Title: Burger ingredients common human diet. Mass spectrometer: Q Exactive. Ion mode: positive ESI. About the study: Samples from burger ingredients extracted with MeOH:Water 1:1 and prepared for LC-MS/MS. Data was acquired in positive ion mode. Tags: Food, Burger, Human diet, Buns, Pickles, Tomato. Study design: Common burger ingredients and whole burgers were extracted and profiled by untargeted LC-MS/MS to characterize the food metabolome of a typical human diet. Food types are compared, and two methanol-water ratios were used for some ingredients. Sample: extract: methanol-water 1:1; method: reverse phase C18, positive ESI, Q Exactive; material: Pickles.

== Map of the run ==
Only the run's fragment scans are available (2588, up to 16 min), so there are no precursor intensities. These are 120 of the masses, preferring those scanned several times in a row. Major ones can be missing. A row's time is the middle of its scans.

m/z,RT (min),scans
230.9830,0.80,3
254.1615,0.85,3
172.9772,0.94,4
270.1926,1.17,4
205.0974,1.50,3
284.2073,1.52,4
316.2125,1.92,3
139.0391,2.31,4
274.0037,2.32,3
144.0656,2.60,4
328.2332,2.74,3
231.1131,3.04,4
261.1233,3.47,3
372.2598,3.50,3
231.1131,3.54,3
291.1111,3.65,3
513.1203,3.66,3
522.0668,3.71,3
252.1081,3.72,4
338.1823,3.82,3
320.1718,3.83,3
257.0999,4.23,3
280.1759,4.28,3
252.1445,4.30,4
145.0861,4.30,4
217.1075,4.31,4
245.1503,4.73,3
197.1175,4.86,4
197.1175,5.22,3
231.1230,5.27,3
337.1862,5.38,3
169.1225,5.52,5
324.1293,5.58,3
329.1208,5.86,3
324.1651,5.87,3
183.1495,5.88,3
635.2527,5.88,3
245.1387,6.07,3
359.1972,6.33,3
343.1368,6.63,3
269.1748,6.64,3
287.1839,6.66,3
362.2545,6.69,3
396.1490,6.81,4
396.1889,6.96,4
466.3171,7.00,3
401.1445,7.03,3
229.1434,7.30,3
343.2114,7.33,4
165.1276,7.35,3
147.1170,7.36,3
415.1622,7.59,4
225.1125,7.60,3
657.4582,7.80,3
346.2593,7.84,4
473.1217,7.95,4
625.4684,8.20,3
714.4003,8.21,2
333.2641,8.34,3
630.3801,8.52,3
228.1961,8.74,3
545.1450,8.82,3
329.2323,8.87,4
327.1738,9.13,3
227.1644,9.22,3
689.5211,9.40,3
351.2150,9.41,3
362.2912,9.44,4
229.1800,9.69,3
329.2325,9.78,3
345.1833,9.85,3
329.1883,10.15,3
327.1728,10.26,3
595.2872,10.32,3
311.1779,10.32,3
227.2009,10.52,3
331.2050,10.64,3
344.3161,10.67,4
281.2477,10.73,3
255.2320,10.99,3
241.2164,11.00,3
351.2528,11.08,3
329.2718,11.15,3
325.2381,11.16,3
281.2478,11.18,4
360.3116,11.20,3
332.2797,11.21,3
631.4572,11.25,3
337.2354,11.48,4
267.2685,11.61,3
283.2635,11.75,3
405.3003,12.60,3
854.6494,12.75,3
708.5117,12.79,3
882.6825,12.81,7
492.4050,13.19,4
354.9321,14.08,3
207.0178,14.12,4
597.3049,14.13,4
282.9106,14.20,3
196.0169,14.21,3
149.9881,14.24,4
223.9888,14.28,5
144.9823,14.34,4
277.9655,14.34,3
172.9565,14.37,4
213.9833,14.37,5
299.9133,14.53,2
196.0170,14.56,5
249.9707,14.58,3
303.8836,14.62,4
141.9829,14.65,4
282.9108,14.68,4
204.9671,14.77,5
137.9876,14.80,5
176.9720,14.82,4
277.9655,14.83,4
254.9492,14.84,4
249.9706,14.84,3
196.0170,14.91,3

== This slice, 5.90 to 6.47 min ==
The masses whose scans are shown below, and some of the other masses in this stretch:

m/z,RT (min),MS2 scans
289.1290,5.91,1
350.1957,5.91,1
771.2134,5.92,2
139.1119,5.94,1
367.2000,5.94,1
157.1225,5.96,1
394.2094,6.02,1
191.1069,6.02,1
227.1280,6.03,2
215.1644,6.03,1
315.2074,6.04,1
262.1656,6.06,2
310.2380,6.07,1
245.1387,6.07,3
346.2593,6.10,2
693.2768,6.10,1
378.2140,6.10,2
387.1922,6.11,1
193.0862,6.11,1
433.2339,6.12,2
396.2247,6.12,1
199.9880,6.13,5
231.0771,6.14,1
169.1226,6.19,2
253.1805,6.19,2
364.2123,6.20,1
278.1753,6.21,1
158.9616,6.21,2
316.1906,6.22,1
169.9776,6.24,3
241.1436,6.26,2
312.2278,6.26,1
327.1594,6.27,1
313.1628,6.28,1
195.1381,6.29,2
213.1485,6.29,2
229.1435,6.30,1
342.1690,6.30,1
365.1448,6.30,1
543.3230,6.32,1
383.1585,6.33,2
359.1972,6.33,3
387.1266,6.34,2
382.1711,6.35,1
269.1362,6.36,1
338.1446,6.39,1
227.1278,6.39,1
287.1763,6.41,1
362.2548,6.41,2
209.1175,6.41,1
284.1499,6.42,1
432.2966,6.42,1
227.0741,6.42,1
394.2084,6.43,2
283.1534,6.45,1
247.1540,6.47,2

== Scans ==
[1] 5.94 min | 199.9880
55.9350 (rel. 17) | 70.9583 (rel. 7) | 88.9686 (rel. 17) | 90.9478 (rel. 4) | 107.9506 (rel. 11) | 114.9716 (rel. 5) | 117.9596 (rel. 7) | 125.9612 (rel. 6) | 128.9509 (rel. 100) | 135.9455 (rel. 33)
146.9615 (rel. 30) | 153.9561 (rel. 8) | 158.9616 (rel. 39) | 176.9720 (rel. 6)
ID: Reads as inorganic or metal-containing ion.

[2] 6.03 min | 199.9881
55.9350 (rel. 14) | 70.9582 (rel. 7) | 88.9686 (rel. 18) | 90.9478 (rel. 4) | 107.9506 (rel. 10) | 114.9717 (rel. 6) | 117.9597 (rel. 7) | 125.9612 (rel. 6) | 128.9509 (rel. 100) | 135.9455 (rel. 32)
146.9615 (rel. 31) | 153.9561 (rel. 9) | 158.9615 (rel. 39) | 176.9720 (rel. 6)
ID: Reads as inorganic or metal-containing ion.

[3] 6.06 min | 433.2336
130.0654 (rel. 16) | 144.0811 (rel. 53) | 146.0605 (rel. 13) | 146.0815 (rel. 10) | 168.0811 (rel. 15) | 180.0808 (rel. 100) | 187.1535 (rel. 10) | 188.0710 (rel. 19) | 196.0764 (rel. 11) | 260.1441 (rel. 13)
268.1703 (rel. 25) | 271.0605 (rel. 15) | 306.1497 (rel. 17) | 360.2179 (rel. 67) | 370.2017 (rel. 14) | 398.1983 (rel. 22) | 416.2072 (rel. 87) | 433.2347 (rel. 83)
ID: C23H33N2O6+; most likely C23H32N2O6 as [M+H]+. No structure assigned.
Possible structures for C23H32N2O6 [M+H]+ (probability):
O=C(CCCCCCCC1NC(C(=O)O)Cc2c1[nH]c1ccccc21)OCC(O)CO (in silico) (17%)
not listed (83%)
Fragment ions:
130.0654 = C9H8N+
144.0811 = C10H10N+
146.0605 = C9H8NO+
146.0815 = C6H12NO3+
168.0811 = C12H10N+
180.0808 = C13H10N+
188.0710 = C11H10NO2+
196.0764 = C13H10NO+
268.1703 = C18H22NO+
306.1497 = C20H20NO2+
360.2179 = C21H30NO4+ loss of C2H3NO2
370.2017 = C22H28NO4+ loss of CH5NO2
398.1983 = C23H28NO5+ loss of H2O + NH3
416.2072 = C23H30NO6+ loss of NH3
433.2347 = C23H33N2O6+ precursor

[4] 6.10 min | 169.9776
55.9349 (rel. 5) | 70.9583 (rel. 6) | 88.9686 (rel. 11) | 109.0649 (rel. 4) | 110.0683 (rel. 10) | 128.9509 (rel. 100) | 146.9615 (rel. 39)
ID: Reads as inorganic or metal-containing ion.

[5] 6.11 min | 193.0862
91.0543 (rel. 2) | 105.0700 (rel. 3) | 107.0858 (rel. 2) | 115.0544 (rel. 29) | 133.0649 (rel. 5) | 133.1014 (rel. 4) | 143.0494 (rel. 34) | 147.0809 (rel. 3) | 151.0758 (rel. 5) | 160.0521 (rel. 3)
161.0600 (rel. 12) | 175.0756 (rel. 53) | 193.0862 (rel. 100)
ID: Likely Dehydrozingerone, COc1cc(C=CC(C)=O)ccc1O (C11H12O3, [M+H]+). Likely class: Cinnamic acids and derivatives.
Possible structures for C11H12O3 [M+H]+ (probability):
Dehydrozingerone, COc1cc(C=CC(C)=O)ccc1O (78%)
4-(3-hydroxy-4-methoxyphenyl)but-3-en-2-one, COc1ccc(C=CC(C)=O)cc1O (3%)
not listed (19%)
Fragment ions:
91.0543 = C7H7+ benzyl/tropylium
105.0700 = C8H9+ loss of C3H4O3
107.0858 = C8H11+ loss of C3H2O3
115.0544 = C9H7+ loss of C2H6O3
133.0649 = C9H9O+ loss of C2H4O2
143.0494 = C10H7O+
147.0809 = C10H11O+ loss of CH2O2
151.0758 = C9H11O2+ loss of C2H2O
161.0600 = C10H9O2+ loss of CH4O
175.0756 = C11H11O2+ loss of H2O
193.0862 = C11H13O3+ precursor

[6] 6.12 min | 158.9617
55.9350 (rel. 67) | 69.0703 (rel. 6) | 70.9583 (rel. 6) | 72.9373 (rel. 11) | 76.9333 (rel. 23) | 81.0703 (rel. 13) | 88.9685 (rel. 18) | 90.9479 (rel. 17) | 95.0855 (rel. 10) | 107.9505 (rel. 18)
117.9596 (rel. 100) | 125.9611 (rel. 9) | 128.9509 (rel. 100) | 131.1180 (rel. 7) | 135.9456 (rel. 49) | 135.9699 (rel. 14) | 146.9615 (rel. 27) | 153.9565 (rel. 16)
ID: Reads as salt cluster ion.

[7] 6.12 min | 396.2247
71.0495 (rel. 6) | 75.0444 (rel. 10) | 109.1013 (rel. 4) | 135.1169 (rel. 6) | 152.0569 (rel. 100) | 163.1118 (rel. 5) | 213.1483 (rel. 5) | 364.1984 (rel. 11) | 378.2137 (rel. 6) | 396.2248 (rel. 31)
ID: Tentative composition C18H30N5O5+.
Possible structures for C18H29N5O5 [M+H]+ (probability):
CCCCCCCCC(=O)OCC(CO)OCn1cnc2c(=O)[nH]c(N)nc21 (5%)
CC(C)(C)OCC1OC(n2cnc3c(=O)[nH]c(N)nc32)C(O)C1OC(C)(C)C (5%)
COC1C(OC(C)C)C(COC(C)(C)C)OC1n1cnc2c(=O)[nH]c(N)nc21 (4%)
Nc1nc2c(ncn2COCCOC(=O)CCCCCCCCCO)c(=O)[nH]1 (4%)
not listed (82%)
Fragment ions:
71.0495 = C4H7O+
75.0444 = C3H7O2+
109.1013 = C8H13+
152.0569 = C5H6N5O+
163.1118 = C11H15O+
213.1483 = C12H21O3+
364.1984 = C17H26N5O4+ loss of CH4O
378.2137 = C18H28N5O4+ loss of H2O
396.2248 = C18H30N5O5+ precursor

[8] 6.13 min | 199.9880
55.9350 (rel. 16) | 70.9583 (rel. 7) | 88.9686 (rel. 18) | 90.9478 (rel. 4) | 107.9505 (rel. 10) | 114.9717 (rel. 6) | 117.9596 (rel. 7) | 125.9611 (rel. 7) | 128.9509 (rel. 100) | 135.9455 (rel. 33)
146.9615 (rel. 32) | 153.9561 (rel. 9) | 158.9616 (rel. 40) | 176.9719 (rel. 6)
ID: Reads as inorganic or metal-containing ion.

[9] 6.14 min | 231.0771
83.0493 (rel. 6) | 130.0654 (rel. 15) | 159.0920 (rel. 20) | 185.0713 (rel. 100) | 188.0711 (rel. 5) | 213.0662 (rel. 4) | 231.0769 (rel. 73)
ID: Ion formula C12H11N2O3+; adduct and structure open.
Fragment ions:
83.0493 = C5H7O+
130.0654 = C9H8N+
159.0920 = C10H11N2+ loss of C2O3
185.0713 = C11H9N2O+ loss of CH2O2
188.0711 = C11H10NO2+ loss of HNCO
213.0662 = C12H9N2O2+ loss of H2O
231.0769 = C12H11N2O3+ precursor

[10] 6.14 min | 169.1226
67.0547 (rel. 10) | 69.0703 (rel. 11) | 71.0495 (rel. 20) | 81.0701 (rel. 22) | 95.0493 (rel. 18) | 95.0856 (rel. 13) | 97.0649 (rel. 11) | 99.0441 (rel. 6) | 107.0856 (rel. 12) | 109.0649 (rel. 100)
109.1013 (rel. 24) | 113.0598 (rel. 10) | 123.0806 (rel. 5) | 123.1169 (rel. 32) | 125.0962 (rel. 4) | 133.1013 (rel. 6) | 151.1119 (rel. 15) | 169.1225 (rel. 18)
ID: Ion formula C10H17O2+; adduct and structure open.
Fragment ions:
67.0547 = C5H7+
69.0703 = C5H9+
71.0495 = C4H7O+ loss of C6H10O
81.0701 = C6H9+ loss of C4H8O2
95.0493 = C6H7O+ loss of C4H10O
95.0856 = C7H11+ loss of C3H6O2
97.0649 = C6H9O+ loss of C4H8O
99.0441 = C5H7O2+ loss of C5H10
107.0856 = C8H11+ loss of C2H6O2
109.0649 = C7H9O+ loss of C3H8O
109.1013 = C8H13+ loss of C2H4O2
113.0598 = C6H9O2+ loss of C4H8
123.0806 = C8H11O+ loss of C2H6O
123.1169 = C9H15+ loss of CH2O2
125.0962 = C8H13O+ loss of C2H4O
151.1119 = C10H15O+ loss of H2O
169.1225 = C10H17O2+ precursor

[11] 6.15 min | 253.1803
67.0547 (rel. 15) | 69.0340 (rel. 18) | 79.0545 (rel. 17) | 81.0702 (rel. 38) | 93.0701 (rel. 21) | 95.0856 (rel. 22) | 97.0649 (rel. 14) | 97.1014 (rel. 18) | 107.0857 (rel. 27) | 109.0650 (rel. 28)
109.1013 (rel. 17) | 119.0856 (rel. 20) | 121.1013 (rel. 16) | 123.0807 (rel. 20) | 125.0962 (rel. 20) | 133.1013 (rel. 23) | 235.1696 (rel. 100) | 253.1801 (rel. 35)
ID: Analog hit: FA 18:3;O | [M+H]+ | delta -42.0470 | -C3H6. Formula C15H24O3, [M+H]+. Treat the relationship as a lead only.
Fragment ions:
67.0547 = C5H7+
69.0340 = C4H5O+
79.0545 = C6H7+
81.0702 = C6H9+
93.0701 = C7H9+
95.0856 = C7H11+
97.0649 = C6H9O+
97.1014 = C7H13+
107.0857 = C8H11+
109.0650 = C7H9O+
109.1013 = C8H13+
119.0856 = C9H11+
123.0807 = C8H11O+
125.0962 = C8H13O+
235.1696 = C15H23O2+ loss of H2O
253.1801 = C15H25O3+ precursor

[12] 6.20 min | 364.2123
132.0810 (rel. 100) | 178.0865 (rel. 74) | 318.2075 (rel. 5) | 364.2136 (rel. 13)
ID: Tentative composition C20H30NO5+.
Fragment ions:
132.0810 = C9H10N+
178.0865 = C10H12NO2+
318.2075 = C19H28NO3+ loss of CH2O2
364.2136 = C20H30NO5+ precursor

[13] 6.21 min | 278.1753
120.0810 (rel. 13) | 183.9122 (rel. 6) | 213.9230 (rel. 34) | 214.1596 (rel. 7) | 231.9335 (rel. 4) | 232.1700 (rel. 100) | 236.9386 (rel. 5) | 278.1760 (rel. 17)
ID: C16H24NO3+; most likely C16H23NO3 as [M+H]+. No structure assigned. Likely class: Carboxylic acids and derivatives.
Fragment ions:
120.0810 = C8H10N+
214.1596 = C15H20N+ loss of CH2O2 + H2O
232.1700 = C15H22NO+ loss of CH2O2
278.1760 = C16H24NO3+ precursor

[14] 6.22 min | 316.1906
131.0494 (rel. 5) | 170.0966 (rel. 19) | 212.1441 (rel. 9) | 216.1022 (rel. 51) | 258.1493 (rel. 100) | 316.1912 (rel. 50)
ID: Tentative composition C19H26NO3+.
Fragment ions:
131.0494 = C9H7O+
170.0966 = C12H12N+
212.1441 = C15H18N+
216.1022 = C13H14NO2+
258.1493 = C16H20NO2+ loss of C3H6O
316.1912 = C19H26NO3+ precursor

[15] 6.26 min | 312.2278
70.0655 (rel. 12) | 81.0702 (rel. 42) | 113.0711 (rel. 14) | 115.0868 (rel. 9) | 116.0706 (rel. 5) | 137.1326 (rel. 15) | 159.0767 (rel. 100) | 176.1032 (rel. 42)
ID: Level 2: C16H29N3O3 | [M+H]+ | CC(C)=CCCC(C)=CCNC(CCCNC(N)=O)C(=O)O.
Fragment ions:
70.0655 = C4H8N+
81.0702 = C6H9+
113.0711 = C5H9N2O+
115.0868 = C5H11N2O+
116.0706 = C5H10NO2+
137.1326 = C10H17+ (*CC=C(C)CCC=C(C)C)
159.0767 = C6H11N2O3+ (*C(CCCNC(N)=O)C(=O)O)
176.1032 = C6H14N3O3+ (*NC(CCCNC(N)=O)C(=O)O)

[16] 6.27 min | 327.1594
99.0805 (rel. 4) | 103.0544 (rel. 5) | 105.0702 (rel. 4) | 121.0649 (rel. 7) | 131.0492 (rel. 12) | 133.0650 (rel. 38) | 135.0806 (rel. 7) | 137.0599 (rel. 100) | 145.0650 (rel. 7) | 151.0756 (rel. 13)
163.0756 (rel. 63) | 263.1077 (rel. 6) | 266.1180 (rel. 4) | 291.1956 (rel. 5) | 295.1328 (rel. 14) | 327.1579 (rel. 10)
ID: Ion formula C20H23O4+; adduct and structure open.
Fragment ions:
99.0805 = C6H11O+
103.0544 = C8H7+
105.0702 = C8H9+
121.0649 = C8H9O+
131.0492 = C9H7O+
133.0650 = C9H9O+
135.0806 = C9H11O+
137.0599 = C8H9O2+
145.0650 = C10H9O+
151.0756 = C9H11O2+
163.0756 = C10H11O2+
263.1077 = C18H15O2+
295.1328 = C19H19O3+ loss of CH4O
327.1579 = C20H23O4+ precursor

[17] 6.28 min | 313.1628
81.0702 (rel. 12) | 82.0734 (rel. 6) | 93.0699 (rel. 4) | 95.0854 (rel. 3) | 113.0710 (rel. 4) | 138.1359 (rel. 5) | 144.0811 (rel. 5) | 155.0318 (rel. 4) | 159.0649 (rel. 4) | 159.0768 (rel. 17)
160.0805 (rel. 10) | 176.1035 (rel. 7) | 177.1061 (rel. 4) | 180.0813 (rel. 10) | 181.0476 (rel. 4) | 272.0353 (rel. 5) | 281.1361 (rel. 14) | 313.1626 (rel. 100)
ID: Precursor loses CH4O to 281.1361. Small ions: 144.0811 C10H10N+, 113.0710 C5H9N2O+, 95.0854 C7H11+, 93.0699 C7H9+, 81.0702 C6H9+. Formula: undetermined. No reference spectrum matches.

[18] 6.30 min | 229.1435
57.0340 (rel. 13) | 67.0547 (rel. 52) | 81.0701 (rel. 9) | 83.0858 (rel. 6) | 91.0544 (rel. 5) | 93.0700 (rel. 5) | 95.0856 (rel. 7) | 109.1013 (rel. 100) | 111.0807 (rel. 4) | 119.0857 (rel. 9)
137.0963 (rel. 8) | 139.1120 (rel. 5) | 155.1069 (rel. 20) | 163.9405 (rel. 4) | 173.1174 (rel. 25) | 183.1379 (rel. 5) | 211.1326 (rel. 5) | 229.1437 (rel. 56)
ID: Ion formula C12H21O4+; adduct and structure open.
Fragment ions:
57.0340 = C3H5O+
67.0547 = C5H7+
81.0701 = C6H9+
83.0858 = C6H11+
91.0544 = C7H7+
93.0700 = C7H9+
95.0856 = C7H11+
109.1013 = C8H13+
111.0807 = C7H11O+
119.0857 = C9H11+
137.0963 = C9H13O+ loss of C3H8O3
139.1120 = C9H15O+ loss of C3H6O3
155.1069 = C9H15O2+ loss of C3H6O2
173.1174 = C9H17O3+ loss of C3H4O
183.1379 = C11H19O2+ loss of CH2O2
211.1326 = C12H19O3+ loss of H2O
229.1437 = C12H21O4+ precursor

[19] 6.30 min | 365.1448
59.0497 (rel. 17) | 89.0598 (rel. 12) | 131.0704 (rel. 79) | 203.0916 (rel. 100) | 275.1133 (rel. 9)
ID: Tentative composition C15H25O10+. Another ion of the same compound would help confirm this.
Fragment ions:
59.0497 = C3H7O+
89.0598 = C4H9O2+
131.0704 = C6H11O3+
203.0916 = C9H15O5+
275.1133 = C12H19O7+ loss of C3H6O3

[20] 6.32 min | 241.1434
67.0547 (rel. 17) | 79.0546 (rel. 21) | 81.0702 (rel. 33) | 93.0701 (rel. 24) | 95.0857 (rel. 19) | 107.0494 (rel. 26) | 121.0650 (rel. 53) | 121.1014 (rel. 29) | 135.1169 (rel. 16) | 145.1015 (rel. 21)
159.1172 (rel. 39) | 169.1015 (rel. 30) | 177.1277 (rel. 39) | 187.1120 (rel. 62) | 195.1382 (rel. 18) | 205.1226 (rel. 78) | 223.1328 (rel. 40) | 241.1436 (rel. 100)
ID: C13H21O4+; most likely C13H20O4 as [M+H]+. No structure assigned.
Fragment ions:
67.0547 = C5H7+
79.0546 = C6H7+
81.0702 = C6H9+
93.0701 = C7H9+
95.0857 = C7H11+
107.0494 = C7H7O+
121.0650 = C8H9O+
145.1015 = C11H13+
159.1172 = C12H15+
169.1015 = C13H13+
177.1277 = C12H17O+ loss of CH2O2 + H2O
187.1120 = C13H15O+ loss of 3 H2O
195.1382 = C12H19O2+ loss of CH2O2
205.1226 = C13H17O2+ loss of 2 H2O
223.1328 = C13H19O3+ loss of H2O
241.1436 = C13H21O4+ precursor

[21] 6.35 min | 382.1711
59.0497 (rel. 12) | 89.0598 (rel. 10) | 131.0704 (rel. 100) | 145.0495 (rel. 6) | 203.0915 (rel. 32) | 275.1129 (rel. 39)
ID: C15H28NO10+; most likely C15H24O10 as [M+NH4]+. No structure assigned. Likely class: Carboxylic acids and derivatives.
Possible structures for C15H24O10 [M+NH4]+ (probability):
CC(O)C(=O)OC(C)C(=O)OCCCOC(=O)C(C)OC(=O)C(C)O (35%)
CC(COC(=O)C(C)OC(=O)C(C)O)OC(=O)C(C)OC(=O)C(C)O (in silico) (9%)
not listed (56%)
Fragment ions:
59.0497 = C3H7O+
89.0598 = C4H9O2+
131.0704 = C6H11O3+
145.0495 = C6H9O4+
203.0915 = C9H15O5+
275.1129 = C12H19O7+

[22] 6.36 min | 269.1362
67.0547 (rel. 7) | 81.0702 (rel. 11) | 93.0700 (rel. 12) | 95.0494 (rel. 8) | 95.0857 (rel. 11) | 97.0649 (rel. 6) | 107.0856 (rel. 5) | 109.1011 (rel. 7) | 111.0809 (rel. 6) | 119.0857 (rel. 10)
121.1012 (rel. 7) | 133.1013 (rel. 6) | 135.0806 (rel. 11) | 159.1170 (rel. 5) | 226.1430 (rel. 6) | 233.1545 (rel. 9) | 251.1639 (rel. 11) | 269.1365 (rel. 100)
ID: Tentatively the lipid MG 9:1;O (C12H22O5, [M+Na]+). Another ion of the same compound would help confirm this.
Fragment ions:
67.0547 = C5H7+
81.0702 = C6H9+
93.0700 = C7H9+
95.0494 = C6H7O+
95.0857 = C7H11+
97.0649 = C6H9O+
107.0856 = C8H11+
109.1011 = C8H13+
111.0809 = C7H11O+
119.0857 = C9H11+
135.0806 = C9H11O+
269.1365 = C12H22NaO5+ precursor

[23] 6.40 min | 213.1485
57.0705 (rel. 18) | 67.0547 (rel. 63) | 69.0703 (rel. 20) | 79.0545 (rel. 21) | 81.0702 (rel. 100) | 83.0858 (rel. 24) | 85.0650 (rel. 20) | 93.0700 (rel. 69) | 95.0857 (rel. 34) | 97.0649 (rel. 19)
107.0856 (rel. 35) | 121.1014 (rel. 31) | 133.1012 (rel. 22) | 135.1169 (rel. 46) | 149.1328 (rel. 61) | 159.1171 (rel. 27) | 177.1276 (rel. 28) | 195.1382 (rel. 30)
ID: Ion formula C12H21O3+; adduct and structure open.
Fragment ions:
57.0705 = C4H9+
67.0547 = C5H7+
69.0703 = C5H9+
79.0545 = C6H7+
81.0702 = C6H9+
83.0858 = C6H11+
85.0650 = C5H9O+
93.0700 = C7H9+
95.0857 = C7H11+
97.0649 = C6H9O+
107.0856 = C8H11+
149.1328 = C11H17+ loss of CH2O2 + H2O
159.1171 = C12H15+ loss of 3 H2O
177.1276 = C12H17O+ loss of 2 H2O
195.1382 = C12H19O2+ loss of H2O

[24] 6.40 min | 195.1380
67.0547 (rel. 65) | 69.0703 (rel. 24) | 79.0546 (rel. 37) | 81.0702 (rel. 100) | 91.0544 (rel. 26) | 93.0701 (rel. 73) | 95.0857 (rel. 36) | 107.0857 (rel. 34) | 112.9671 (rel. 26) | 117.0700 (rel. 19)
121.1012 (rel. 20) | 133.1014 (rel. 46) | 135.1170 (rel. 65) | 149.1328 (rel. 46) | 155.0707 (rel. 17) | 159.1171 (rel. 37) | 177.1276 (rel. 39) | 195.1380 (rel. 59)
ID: Ion formula C12H19O2+; adduct and structure open.
Fragment ions:
67.0547 = C5H7+
69.0703 = C5H9+
79.0546 = C6H7+
81.0702 = C6H9+
91.0544 = C7H7+
93.0701 = C7H9+
95.0857 = C7H11+
107.0857 = C8H11+ loss of C4H8O2
117.0700 = C9H9+
149.1328 = C11H17+ loss of CH2O2
159.1171 = C12H15+ loss of 2 H2O
177.1276 = C12H17O+ loss of H2O
195.1380 = C12H19O2+ precursor

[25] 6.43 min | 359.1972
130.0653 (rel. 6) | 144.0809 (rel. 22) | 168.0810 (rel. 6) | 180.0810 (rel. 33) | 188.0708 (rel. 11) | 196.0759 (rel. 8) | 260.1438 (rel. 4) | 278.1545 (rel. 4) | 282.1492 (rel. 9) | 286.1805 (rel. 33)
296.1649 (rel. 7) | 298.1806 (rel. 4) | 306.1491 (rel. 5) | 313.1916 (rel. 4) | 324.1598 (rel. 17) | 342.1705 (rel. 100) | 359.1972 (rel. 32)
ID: C20H27N2O4+; most likely C20H26N2O4 as [M+H]+. No structure assigned.
Possible structures for C20H26N2O4 [M+H]+ (probability):
O=C(O)CCCCCCCC1NC(C(=O)O)Cc2c1[nH]c1ccccc21 (in silico) (17%)
not listed (83%)
Fragment ions:
130.0653 = C9H8N+
144.0809 = C10H10N+
168.0810 = C12H10N+
180.0810 = C13H10N+
188.0708 = C11H10NO2+
196.0759 = C13H10NO+
260.1438 = C19H18N+
278.1545 = C19H20NO+
282.1492 = C18H20NO2+ loss of C2H7NO2
286.1805 = C18H24NO2+ loss of C2H3NO2
296.1649 = C19H22NO2+ loss of CH5NO2
298.1806 = C19H24NO2+ loss of CH3NO2
306.1491 = C20H20NO2+ loss of 2 H2O + NH3
313.1916 = C19H25N2O2+ loss of CH2O2
324.1598 = C20H22NO3+ loss of H2O + NH3
342.1705 = C20H24NO4+ loss of NH3
359.1972 = C20H27N2O4+ precursor

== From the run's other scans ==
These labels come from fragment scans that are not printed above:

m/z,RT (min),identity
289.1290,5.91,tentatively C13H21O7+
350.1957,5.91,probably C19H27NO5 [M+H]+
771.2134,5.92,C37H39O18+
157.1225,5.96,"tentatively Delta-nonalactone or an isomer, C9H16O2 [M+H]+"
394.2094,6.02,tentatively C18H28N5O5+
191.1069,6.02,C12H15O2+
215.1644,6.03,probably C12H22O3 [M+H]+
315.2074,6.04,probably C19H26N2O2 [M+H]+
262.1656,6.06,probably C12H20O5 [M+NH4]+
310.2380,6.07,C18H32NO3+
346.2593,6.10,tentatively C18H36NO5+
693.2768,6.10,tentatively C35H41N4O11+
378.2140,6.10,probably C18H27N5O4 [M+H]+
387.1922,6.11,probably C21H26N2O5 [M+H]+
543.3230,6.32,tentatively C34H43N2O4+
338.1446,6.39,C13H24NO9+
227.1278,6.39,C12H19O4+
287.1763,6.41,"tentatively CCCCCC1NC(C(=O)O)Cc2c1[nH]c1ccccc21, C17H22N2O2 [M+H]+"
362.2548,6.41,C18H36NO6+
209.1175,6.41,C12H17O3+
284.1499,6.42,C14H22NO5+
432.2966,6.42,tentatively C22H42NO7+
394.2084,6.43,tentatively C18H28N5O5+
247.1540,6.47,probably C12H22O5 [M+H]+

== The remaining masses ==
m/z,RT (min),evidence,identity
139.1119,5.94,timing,probably [M+H-H2O]+ of the molecule that gives 157.1225 (tentatively Delta-nonalactone or an isomer)
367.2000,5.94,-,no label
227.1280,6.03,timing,probably [M+H-H2O]+ of the molecule that gives 262.1656 (C12H20O5)
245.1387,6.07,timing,probably [M+H]+ of the molecule that gives 262.1656 (C12H20O5)
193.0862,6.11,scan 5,"likely Dehydrozingerone, C11H12O3 [M+H]+"
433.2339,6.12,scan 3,probably C23H32N2O6 [M+H]+
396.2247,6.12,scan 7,tentatively C18H30N5O5+
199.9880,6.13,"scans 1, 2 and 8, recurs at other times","probably an inorganic or metal-containing ion (perhaps background, or a peak's tail)"
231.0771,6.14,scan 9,C12H11N2O3+
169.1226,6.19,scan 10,C10H17O2+
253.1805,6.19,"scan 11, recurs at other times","probably C15H24O3 [M+H]+ (perhaps background, or a peak's tail)"
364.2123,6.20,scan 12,tentatively C20H30NO5+
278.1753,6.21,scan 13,probably C16H23NO3 [M+H]+
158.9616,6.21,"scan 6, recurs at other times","probably a salt cluster ion (perhaps background, or a peak's tail)"
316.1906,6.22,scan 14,tentatively C19H26NO3+
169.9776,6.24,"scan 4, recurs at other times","probably an inorganic or metal-containing ion (perhaps background, or a peak's tail)"
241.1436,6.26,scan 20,probably C13H20O4 [M+H]+
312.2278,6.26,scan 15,"putatively CC(C)=CCCC(C)=CCNC(CCCNC(N)=O)C(=O)O, C16H29N3O3 [M+H]+"
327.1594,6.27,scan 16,C20H23O4+
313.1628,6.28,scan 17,no label
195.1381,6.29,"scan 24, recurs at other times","C12H19O2+ (perhaps background, or a peak's tail)"
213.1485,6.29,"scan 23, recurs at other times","C12H21O3+ (perhaps background, or a peak's tail)"
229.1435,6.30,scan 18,C12H21O4+
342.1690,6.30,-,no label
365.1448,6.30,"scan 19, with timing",probably [M+H]+ of the molecule that gives 382.1711 (C15H24O10)
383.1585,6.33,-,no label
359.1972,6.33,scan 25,probably C20H26N2O4 [M+H]+
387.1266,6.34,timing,probably [M+Na]+ of the molecule that gives 382.1711 (C15H24O10)
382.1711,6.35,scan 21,probably C15H24O10 [M+NH4]+
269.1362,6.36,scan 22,"tentatively MG 9:1;O, C12H22O5 [M+Na]+"
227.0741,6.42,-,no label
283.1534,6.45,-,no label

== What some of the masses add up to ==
- At 5.96 min, 2 masses probably come from one molecule, tentatively Delta-nonalactone or an isomer (C9H16O2): 157.1225 [M+H]+ and 139.1119 [M+H-H2O]+.
- At 6.06 min, 3 masses probably come from one molecule, C12H20O5: 262.1656 [M+NH4]+, 245.1387 [M+H]+ and 227.1280 [M+H-H2O]+.
- At 6.35 min, 3 masses probably come from one molecule, C15H24O10: 382.1711 [M+NH4]+, 365.1448 [M+H]+ and 387.1266 [M+Na]+.